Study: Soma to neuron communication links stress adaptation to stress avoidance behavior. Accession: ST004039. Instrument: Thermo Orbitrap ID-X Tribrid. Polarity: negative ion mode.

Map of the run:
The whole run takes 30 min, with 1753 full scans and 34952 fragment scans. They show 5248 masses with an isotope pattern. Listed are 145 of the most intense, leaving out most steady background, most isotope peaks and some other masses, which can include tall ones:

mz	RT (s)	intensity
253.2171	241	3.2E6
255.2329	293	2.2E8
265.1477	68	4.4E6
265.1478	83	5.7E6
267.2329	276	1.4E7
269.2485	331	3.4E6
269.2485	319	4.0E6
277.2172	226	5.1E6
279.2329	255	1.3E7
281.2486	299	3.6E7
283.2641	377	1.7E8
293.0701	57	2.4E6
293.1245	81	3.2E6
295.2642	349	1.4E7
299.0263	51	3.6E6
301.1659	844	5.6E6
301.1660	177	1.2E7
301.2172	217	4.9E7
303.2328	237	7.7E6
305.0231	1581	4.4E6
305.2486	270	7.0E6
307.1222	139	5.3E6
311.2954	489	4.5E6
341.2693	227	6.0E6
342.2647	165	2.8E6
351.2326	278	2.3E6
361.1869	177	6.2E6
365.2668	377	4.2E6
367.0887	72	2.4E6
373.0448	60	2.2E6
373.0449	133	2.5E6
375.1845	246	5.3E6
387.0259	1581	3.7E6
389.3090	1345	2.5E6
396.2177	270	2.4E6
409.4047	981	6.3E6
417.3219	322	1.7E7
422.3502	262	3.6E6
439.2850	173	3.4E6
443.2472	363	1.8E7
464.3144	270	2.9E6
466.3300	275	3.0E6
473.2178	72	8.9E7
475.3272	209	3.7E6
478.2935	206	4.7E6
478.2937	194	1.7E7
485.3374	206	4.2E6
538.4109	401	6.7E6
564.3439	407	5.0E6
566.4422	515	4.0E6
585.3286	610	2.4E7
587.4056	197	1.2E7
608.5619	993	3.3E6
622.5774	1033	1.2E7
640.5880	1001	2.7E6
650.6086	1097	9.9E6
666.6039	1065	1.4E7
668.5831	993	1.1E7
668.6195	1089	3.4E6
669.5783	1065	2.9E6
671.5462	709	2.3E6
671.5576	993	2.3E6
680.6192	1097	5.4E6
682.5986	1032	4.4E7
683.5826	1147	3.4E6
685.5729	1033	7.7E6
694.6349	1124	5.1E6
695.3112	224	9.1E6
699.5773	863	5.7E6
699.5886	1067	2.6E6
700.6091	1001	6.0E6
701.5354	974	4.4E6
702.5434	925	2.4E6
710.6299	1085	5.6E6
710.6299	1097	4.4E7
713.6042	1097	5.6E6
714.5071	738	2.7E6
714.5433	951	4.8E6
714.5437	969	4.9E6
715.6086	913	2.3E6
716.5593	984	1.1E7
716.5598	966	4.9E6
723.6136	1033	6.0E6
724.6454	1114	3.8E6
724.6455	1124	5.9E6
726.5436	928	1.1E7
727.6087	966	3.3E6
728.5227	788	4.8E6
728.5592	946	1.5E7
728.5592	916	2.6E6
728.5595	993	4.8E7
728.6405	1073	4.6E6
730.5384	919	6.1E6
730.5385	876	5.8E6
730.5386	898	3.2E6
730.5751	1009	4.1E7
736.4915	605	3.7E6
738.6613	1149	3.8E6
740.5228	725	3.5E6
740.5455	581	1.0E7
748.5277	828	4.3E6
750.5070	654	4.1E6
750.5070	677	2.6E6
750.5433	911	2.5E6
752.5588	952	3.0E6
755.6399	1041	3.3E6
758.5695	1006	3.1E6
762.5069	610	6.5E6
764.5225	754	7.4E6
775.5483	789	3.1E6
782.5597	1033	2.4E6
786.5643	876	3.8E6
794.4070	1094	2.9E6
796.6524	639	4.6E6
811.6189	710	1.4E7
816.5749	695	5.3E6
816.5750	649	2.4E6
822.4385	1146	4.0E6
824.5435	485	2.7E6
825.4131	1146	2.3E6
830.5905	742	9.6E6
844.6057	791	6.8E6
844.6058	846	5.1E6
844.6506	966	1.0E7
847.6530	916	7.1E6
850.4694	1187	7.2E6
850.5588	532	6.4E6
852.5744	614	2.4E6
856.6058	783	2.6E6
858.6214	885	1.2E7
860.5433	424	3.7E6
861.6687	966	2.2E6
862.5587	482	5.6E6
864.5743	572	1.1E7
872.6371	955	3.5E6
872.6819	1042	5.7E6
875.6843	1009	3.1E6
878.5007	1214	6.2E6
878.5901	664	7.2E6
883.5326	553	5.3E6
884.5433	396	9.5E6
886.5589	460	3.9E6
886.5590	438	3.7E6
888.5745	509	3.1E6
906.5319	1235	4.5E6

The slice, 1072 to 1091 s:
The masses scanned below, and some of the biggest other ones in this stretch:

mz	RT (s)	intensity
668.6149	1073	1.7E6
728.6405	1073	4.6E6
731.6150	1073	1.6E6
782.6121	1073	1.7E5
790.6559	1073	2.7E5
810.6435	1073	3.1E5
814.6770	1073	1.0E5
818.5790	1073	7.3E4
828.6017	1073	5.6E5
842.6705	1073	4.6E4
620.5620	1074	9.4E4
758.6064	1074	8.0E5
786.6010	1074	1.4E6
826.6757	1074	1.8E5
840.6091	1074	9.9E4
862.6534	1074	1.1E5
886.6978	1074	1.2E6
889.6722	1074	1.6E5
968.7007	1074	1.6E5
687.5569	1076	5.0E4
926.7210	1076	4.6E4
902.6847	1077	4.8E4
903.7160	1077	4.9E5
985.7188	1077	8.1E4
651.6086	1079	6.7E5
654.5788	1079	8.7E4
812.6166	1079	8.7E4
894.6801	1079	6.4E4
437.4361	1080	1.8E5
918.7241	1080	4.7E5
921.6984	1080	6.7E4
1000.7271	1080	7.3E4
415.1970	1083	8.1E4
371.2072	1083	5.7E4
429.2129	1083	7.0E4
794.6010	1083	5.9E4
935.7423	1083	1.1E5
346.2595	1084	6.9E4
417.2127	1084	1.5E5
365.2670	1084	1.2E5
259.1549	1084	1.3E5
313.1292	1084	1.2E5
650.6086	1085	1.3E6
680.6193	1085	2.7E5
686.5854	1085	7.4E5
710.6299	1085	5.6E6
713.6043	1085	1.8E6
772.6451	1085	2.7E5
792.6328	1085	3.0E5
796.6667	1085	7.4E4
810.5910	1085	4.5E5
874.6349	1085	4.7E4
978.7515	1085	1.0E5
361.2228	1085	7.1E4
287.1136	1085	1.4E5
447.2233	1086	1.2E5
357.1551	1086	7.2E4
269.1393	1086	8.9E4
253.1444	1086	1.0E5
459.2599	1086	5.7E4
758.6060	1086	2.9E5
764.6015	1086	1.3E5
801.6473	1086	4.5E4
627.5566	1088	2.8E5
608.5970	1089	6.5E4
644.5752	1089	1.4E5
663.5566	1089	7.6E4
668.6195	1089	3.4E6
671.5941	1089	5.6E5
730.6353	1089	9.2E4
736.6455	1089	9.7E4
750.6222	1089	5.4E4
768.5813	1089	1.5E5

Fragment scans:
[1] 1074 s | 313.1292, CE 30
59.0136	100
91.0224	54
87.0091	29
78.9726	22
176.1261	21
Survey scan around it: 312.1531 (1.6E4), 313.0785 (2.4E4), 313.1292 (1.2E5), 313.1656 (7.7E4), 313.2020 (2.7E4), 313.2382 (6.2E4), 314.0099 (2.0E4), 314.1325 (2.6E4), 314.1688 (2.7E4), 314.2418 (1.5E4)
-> Ion formula probably C15H21O7-. Another ion of the same compound would help confirm this. The spectrum may be mixed.
Annotated peaks: 59.0136 = C2H3O2-; 87.0091 = C3H3O3-

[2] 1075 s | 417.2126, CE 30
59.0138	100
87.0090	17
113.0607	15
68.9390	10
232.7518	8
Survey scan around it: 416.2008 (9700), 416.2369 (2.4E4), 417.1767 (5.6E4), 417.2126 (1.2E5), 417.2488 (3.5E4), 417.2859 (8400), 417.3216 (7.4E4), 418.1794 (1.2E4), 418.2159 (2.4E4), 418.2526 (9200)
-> Ion formula probably C20H33O9-. The spectrum may be mixed.
Annotated peaks: 59.0138 = C2H3O2-; 87.0090 = C3H3O3-; 113.0607 = C6H9O2-

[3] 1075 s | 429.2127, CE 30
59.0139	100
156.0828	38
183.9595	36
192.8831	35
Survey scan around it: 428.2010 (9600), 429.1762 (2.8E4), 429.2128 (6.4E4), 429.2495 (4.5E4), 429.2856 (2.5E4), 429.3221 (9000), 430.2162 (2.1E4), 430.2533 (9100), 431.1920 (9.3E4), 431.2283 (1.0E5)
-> Ion formula probably C21H33O9-. This scan alone may not settle the call. Much of the strong signal is not assigned to this ion. The spectrum may be mixed.

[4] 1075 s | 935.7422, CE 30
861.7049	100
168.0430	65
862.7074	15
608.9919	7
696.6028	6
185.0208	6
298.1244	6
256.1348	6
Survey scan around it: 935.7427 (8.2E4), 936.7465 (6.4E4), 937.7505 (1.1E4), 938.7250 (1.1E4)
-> Ion formula probably C51H104N2O10P-.
Annotated peaks: 168.0430 = C4H11NO4P-; 185.0208 = C6H5N2O5-; 256.1348 = C16H18NO2-; 861.7049 = C48H98N2O8P- (loss of C3H6O2)

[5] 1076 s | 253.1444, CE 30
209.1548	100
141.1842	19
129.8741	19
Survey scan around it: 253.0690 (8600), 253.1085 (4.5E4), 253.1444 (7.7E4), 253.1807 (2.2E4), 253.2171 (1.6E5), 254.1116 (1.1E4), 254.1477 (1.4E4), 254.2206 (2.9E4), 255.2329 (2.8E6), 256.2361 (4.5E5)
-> Likely formula C14H22O4 ([M-H]-, ion C14H21O4-). The spectrum may be mixed.
Candidates for C14H22O4 [M-H]-, with the chance of each: 0.26 C=C1C(=O)OC(CCCCCCCC)C1C(=O)O; 0.03 4-methyl-2-octyl-5-oxo-2H-furan-3-carboxylic acid, CCCCCCCCC1OC(=O)C(C)=C1C(=O)O; 0.71 other
Annotated peaks: 209.1548 = C13H21O2- (loss of CO2)

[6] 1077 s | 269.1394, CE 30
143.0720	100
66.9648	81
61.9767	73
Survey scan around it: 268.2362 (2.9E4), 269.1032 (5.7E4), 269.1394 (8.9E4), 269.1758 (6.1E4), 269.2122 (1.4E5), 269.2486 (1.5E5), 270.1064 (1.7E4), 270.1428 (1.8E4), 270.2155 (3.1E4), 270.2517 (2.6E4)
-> Ion formula probably C14H21O5-. This scan alone may not settle the call. The spectrum may be mixed.

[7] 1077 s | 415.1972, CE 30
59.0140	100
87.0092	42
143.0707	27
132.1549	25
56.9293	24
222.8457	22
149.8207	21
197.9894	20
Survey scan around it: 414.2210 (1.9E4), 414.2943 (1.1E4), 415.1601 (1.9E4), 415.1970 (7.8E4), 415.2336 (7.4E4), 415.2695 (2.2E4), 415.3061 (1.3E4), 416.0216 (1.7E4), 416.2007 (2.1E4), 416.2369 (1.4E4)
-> Ion formula C20H31O9-; adduct and structure open. This scan alone may not settle the call. The spectrum may be mixed.
Annotated peaks: 59.0140 = C2H3O2-; 87.0092 = C3H3O3-; 143.0707 = C7H11O3-

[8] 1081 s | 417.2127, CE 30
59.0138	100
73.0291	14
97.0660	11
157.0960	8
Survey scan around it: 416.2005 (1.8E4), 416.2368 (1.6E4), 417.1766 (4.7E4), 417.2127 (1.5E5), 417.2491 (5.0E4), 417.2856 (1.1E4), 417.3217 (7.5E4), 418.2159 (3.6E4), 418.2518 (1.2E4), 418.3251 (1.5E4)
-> Ion formula probably C20H33O9-. The spectrum may be mixed.
Annotated peaks: 59.0138 = C2H3O2-; 73.0291 = C3H5O2-; 97.0660 = C6H9O-

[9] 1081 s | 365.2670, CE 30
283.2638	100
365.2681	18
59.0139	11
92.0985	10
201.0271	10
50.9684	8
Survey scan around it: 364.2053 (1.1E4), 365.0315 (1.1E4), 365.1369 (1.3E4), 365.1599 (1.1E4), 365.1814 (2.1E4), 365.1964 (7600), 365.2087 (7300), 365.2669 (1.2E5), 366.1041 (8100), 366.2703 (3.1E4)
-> Tentative formulas, best first: C20H36F3O2-, score 0.13. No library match.

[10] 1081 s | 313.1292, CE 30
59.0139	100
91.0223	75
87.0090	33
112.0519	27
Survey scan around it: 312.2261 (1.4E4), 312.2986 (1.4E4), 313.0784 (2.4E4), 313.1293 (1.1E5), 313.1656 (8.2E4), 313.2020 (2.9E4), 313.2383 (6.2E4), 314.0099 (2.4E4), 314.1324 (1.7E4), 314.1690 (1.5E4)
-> Ion formula probably C15H21O7-. Another ion of the same compound would help confirm this. The spectrum may be mixed.
Annotated peaks: 59.0139 = C2H3O2-; 87.0090 = C3H3O3-

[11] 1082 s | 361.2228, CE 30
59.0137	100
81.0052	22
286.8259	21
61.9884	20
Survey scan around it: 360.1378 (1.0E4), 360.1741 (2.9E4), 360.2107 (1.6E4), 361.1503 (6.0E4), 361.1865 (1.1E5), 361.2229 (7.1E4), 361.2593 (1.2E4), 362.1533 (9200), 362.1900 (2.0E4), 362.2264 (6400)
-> Ion formula C18H33O7-; adduct and structure open.
Annotated peaks: 59.0137 = C2H3O2-

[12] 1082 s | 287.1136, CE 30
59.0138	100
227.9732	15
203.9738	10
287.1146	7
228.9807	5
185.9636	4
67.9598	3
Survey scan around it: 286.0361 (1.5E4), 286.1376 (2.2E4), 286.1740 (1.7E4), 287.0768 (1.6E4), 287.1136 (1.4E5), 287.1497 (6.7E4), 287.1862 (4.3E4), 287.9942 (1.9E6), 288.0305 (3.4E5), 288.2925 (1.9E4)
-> Ion formula probably C13H19O7-.
Annotated peaks: 59.0138 = C2H3O2-; 287.1146 = C13H19O7- (precursor)

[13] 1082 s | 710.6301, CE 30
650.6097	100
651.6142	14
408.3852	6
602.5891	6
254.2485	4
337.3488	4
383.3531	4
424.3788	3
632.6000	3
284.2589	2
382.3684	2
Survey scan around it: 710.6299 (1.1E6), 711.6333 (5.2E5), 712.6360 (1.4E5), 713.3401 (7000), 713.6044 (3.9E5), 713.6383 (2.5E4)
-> Tentatively the lipid Cer 41:1;O3 (C41H81NO4, [M+CH3COO]-).
Annotated peaks: 254.2485 = C16H32NO-; 408.3852 = C26H50NO2-; 602.5891 = C40H76NO2- (loss of C3H8O4); 650.6097 = C41H80NO4- (loss of C2H4O2)

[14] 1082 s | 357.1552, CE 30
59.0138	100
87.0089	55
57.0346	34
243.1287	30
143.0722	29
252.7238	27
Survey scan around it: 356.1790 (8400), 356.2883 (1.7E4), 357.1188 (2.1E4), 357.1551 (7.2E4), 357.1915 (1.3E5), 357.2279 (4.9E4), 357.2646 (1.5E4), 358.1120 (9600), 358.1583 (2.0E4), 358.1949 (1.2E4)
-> Ion formula C17H25O8-; adduct and structure open. This scan alone may not settle the call. The spectrum may be mixed.
Annotated peaks: 57.0346 = C3H5O-; 59.0138 = C2H3O2-; 87.0089 = C3H3O3-; 143.0722 = C7H11O3-

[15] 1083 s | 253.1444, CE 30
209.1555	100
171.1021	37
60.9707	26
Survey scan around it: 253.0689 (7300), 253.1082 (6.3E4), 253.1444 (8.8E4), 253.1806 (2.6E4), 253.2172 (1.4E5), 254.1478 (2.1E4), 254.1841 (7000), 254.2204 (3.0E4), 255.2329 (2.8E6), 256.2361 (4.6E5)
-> Likely formula C14H22O4 ([M-H]-, ion C14H21O4-). The spectrum may be mixed.
Candidates for C14H22O4 [M-H]-, with the chance of each: 0.26 C=C1C(=O)OC(CCCCCCCC)C1C(=O)O; 0.05 4-methyl-2-octyl-5-oxo-2H-furan-3-carboxylic acid, CCCCCCCCC1OC(=O)C(C)=C1C(=O)O; 0.69 other
Annotated peaks: 171.1021 = C9H15O3- (loss of C5H6O); 209.1555 = C13H21O2- (loss of CO2)

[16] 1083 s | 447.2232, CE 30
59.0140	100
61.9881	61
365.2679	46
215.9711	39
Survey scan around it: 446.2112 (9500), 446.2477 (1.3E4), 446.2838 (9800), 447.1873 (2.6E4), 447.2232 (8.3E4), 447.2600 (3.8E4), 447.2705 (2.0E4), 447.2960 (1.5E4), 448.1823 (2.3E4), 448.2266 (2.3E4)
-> Ion formula probably C21H35O10-. This scan alone may not settle the call. Much of the strong signal is not assigned to this ion. The spectrum may be mixed.

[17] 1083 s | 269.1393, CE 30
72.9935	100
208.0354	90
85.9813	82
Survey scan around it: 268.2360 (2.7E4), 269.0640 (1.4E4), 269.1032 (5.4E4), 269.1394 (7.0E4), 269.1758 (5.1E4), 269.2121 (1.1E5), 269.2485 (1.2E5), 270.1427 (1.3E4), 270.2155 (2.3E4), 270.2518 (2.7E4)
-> Ion formula probably C14H21O5-. This scan alone may not settle the call. The spectrum may be mixed.

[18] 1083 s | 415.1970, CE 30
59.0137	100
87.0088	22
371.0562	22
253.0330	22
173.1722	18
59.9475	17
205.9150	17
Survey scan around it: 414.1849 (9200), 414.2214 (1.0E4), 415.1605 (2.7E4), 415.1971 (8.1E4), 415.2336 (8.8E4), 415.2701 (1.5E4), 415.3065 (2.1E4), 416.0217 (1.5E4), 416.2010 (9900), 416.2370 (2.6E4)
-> Ion formula probably C20H31O9-. This scan alone may not settle the call. The spectrum may be mixed.
Annotated peaks: 59.0137 = C2H3O2-; 87.0088 = C3H3O3-

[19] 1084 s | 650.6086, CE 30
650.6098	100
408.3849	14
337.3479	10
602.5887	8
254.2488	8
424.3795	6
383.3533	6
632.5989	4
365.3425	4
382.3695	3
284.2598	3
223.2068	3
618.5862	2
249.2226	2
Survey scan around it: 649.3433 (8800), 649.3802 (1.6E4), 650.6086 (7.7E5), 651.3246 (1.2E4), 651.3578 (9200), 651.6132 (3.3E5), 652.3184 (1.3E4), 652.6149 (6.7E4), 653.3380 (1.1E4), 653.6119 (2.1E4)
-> Comes out with scan 13, and together they fit one molecule, C41H81NO4, as [M+CH3COO]- there and [M-H]- here. The ion is then C41H80NO4-.
Annotated peaks: 223.2068 = C15H27O-; 249.2226 = C17H29O-; 254.2488 = C16H32NO-; 284.2598 = C17H34NO2-; 337.3479 = C23H45O-; 365.3425 = C24H45O2-; 382.3695 = C24H48NO2-; 383.3533 = C24H47O3-; 408.3849 = C26H50NO2-; 424.3795 = C26H50NO3-; 602.5887 = C40H76NO2- (loss of CH4O2); 632.5989 = C41H78NO3- (loss of H2O); 650.6098 = C41H80NO4- (precursor)

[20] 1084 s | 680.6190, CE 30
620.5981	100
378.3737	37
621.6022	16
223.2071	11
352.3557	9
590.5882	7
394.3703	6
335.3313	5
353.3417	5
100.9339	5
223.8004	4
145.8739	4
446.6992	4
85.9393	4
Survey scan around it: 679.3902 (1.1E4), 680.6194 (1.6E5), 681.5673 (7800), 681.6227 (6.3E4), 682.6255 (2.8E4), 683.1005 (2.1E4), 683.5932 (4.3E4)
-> Likely formula C40H79NO3 ([M+CH3COO]-, ion C42H82NO5-).
Annotated peaks: 223.2071 = C15H27O-; 335.3313 = C23H43O-; 353.3417 = C23H45O2-; 378.3737 = C25H48NO-; 590.5882 = C39H76NO2- (loss of C3H6O3); 620.5981 = C40H78NO3- (loss of C2H4O2)

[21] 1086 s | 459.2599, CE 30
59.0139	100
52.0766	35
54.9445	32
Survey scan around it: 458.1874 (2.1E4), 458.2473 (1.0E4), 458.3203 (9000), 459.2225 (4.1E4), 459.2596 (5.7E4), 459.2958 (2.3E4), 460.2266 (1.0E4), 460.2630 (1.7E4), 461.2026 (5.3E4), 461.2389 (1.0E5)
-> Ion formula probably C23H39O9-. This scan alone may not settle the call. The spectrum may be mixed.
Annotated peaks: 59.0139 = C2H3O2-

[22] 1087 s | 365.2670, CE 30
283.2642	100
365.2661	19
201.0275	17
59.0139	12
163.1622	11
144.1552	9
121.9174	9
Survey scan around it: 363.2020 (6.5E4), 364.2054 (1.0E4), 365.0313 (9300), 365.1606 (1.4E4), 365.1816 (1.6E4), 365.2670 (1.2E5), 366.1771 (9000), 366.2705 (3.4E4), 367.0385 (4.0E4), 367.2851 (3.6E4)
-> Ion formula probably C20H38NaO4-. Another ion of the same compound would help confirm this.
Annotated peaks: 59.0139 = C2H3O2-; 283.2642 = C18H35O2- (loss of C2H3NaO2); 365.2661 = C20H38NaO4- (precursor)

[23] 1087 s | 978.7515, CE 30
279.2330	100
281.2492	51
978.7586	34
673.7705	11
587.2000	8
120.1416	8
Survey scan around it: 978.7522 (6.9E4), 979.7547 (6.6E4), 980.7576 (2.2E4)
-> Likely formula C57H106NO9P ([M-H]-, ion C57H105NO9P-).
Candidates for C57H106NO9P [M-H]-, with the chance of each: 0.04 CCCCCC=CCC=CCCCCCCCC(=O)OC(COC(=O)CCCCCCCC=CCCCCCCCC)COP(=O)(O)OCCNC(=O)CCCCCCCCCCCCCCC; 0.03 CCCCCC=CCC=CCCCCCCCC(=O)OC(COC(=O)CCCCCCCCCC=CCCCCCC)COP(=O)(O)OCCNC(=O)CCCCCCCCCCCCCCC; 0.03 CCCCCC=CCC=CCCCCCCCC(=O)OC(COC(=O)CCCCC=CCCCCCCCCCCC)COP(=O)(O)OCCNC(=O)CCCCCCCCCCCCCCC; 0.03 CCCCCC=CCC=CCCCCCCCC(=O)OCC(COP(=O)(O)OCCNC(=O)CCCCCCCCCCCCCCC)OC(=O)CCCCCCCCCC=CCCCCCC; 0.87 other
Annotated peaks: 279.2330 = C18H31O2-; 281.2492 = C18H33O2-; 978.7586 = C57H105NO9P- (precursor)

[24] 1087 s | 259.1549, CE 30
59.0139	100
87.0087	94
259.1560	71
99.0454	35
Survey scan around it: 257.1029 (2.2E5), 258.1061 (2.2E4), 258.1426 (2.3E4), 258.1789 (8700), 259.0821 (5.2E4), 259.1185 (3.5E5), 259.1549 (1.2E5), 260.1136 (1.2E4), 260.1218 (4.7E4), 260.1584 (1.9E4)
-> Ion formula C13H23O5-; adduct and structure open.
Annotated peaks: 59.0139 = C2H3O2-; 87.0087 = C3H3O3- (loss of C10H20O2); 99.0454 = C5H7O2- (loss of C8H16O3); 259.1560 = C13H23O5- (precursor)

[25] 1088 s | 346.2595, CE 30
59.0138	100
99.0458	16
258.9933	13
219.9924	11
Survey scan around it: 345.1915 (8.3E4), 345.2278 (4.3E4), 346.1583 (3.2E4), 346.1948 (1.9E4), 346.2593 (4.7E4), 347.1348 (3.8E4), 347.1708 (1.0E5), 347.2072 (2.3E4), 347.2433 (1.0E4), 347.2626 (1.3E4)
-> Ion formula C18H36NO5-; adduct and structure open.
Annotated peaks: 59.0138 = C2H3O2-; 99.0458 = C5H7O2-

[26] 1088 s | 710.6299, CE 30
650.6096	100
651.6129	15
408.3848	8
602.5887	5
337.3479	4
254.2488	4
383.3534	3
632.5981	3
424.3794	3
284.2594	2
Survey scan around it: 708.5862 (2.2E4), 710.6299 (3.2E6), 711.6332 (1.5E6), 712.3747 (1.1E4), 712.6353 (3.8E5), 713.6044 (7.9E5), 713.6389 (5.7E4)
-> Ion formula C43H84NO6-; adduct and structure open.
Annotated peaks: 254.2488 = C16H32NO-; 337.3479 = C23H45O-; 408.3848 = C26H50NO2-; 602.5887 = C40H76NO2- (loss of C3H8O4); 650.6096 = C41H80NO4- (loss of C2H4O2)

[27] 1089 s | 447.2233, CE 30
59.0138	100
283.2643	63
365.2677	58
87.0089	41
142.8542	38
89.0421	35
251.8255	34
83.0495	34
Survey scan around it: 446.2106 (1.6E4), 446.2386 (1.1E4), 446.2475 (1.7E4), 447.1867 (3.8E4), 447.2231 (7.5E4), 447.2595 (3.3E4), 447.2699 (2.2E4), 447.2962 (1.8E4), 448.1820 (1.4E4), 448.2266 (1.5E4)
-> Ion formula probably C21H35O10-. The spectrum may be mixed.
Annotated peaks: 59.0138 = C2H3O2-; 83.0495 = C5H7O-; 87.0089 = C3H3O3-

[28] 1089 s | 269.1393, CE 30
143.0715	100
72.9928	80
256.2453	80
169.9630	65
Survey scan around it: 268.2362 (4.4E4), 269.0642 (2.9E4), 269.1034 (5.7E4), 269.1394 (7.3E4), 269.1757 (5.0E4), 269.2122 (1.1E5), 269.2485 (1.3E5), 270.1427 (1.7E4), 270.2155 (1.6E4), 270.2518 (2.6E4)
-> Ion formula probably C14H21O5-. This scan alone may not settle the call. The spectrum may be mixed.
Annotated peaks: 72.9928 = C2HO3- (loss of C12H20O2); 143.0715 = C7H11O3- (loss of C7H10O2)

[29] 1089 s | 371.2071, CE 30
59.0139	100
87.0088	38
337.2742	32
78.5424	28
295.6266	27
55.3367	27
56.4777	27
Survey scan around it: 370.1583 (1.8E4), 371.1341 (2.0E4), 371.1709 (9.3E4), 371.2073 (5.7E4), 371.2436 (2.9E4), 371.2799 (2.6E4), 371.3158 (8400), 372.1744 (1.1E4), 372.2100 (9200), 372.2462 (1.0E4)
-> Ion formula C19H31O7-; adduct and structure open. Much of the strong signal is not assigned to this ion. The spectrum may be mixed.

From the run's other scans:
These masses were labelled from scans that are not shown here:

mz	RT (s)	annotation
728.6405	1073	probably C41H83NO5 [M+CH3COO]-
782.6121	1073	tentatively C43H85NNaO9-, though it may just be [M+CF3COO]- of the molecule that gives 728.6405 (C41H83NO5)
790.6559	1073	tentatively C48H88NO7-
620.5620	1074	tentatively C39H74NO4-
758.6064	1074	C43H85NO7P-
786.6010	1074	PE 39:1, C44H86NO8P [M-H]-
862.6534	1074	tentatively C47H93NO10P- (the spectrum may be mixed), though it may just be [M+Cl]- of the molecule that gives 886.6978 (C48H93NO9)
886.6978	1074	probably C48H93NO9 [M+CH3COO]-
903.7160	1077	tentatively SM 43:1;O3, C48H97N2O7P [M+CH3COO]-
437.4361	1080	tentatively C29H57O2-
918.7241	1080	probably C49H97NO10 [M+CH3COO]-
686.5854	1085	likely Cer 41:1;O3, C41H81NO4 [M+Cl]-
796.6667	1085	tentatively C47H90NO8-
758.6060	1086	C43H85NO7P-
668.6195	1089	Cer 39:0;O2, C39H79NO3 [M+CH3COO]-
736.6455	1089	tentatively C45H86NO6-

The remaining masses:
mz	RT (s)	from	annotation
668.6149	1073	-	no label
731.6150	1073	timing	probably [M+NO3]- of the molecule that gives 728.6405 (C41H83NO5)
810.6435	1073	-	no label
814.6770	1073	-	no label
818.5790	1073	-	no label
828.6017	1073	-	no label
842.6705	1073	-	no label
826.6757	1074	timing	probably [M-H]- of the molecule that gives 886.6978 (C48H93NO9)
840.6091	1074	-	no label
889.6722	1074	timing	probably [M+NO3]- of the molecule that gives 886.6978 (C48H93NO9)
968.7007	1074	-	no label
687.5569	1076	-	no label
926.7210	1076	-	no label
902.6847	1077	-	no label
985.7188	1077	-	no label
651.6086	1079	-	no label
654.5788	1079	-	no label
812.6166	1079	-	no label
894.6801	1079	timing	probably [M+Cl]- of the molecule that gives 918.7241 (C49H97NO10)
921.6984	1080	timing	probably [M+NO3]- of the molecule that gives 918.7241 (C49H97NO10)
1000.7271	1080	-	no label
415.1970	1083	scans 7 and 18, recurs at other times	probably C20H31O9- (the spectrum may be mixed) (perhaps background, or a peak's tail)
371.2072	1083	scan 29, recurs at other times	probably C19H31O7- (the spectrum may be mixed) (perhaps background, or a peak's tail)
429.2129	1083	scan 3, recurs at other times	tentatively C21H33O9- (the spectrum may be mixed) (perhaps background, or a peak's tail)
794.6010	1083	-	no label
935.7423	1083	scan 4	tentatively C51H104N2O10P-
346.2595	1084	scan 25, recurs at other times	C18H36NO5- (perhaps background, or a peak's tail)
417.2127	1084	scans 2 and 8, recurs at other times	tentatively C20H33O9- (the spectrum may be mixed) (perhaps background, or a peak's tail)
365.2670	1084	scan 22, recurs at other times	tentatively C20H38NaO4- (perhaps background, or a peak's tail)
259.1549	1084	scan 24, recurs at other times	C13H23O5- (perhaps background, or a peak's tail)
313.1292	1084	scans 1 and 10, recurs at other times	tentatively C15H21O7- (the spectrum may be mixed) (perhaps background, or a peak's tail)
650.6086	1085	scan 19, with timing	probably [M-H]- of the molecule that gives 686.5854 (likely Cer 41:1;O3)
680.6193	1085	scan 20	probably C40H79NO3 [M+CH3COO]-
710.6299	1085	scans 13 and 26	tentatively Cer 41:1;O3, C41H81NO4 [M+CH3COO]-
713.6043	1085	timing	probably [M+NO3]- of the molecule that gives 686.5854 (likely Cer 41:1;O3)
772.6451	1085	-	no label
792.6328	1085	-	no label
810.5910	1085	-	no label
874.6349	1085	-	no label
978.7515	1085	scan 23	probably C57H106NO9P [M-H]-
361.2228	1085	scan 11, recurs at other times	C18H33O7- (perhaps background, or a peak's tail)
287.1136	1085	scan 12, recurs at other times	tentatively C13H19O7- (perhaps background, or a peak's tail)
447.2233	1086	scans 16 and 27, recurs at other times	tentatively C21H35O10- (the spectrum may be mixed) (perhaps background, or a peak's tail)
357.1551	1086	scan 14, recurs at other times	probably C17H25O8- (the spectrum may be mixed) (perhaps background, or a peak's tail)
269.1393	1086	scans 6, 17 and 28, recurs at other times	tentatively C14H21O5- (the spectrum may be mixed) (perhaps background, or a peak's tail)
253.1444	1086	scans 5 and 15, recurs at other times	probably C14H22O4 [M-H]- (the spectrum may be mixed) (perhaps background, or a peak's tail)
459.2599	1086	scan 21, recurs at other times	tentatively C23H39O9- (the spectrum may be mixed) (perhaps background, or a peak's tail)
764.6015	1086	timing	probably [M+CF3COO]- of the molecule that gives 686.5854 (likely Cer 41:1;O3)
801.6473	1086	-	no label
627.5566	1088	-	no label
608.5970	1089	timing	probably [M-H]- of the molecule that gives 668.6195 (Cer 39:0;O2)
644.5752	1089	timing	probably [M+Cl]- of the molecule that gives 668.6195 (Cer 39:0;O2)
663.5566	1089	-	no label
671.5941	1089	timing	probably [M+NO3]- of the molecule that gives 668.6195 (Cer 39:0;O2)
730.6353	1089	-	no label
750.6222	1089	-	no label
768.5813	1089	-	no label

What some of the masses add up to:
- At 1073 s, 2 masses probably come from one molecule, C41H83NO5: 728.6405 [M+CH3COO]- and 731.6150 [M+NO3]-.
- At 1074 s, 3 masses probably come from one molecule, C48H93NO9: 886.6978 [M+CH3COO]-, 826.6757 [M-H]- and 889.6722 [M+NO3]-.
- At 1080 s, 3 masses probably come from one molecule, C49H97NO10: 918.7241 [M+CH3COO]-, 894.6801 [M+Cl]- and 921.6984 [M+NO3]-.
- At 1085 s, 4 masses probably come from one molecule, likely Cer 41:1;O3 (C41H81NO4): 686.5854 [M+Cl]-, 650.6086 [M-H]-, 713.6043 [M+NO3]- and 764.6015 [M+CF3COO]-.
- At 1089 s, 4 masses probably come from one molecule, Cer 39:0;O2 (C39H79NO3): 668.6195 [M+CH3COO]-, 608.5970 [M-H]-, 644.5752 [M+Cl]- and 671.5941 [M+NO3]-.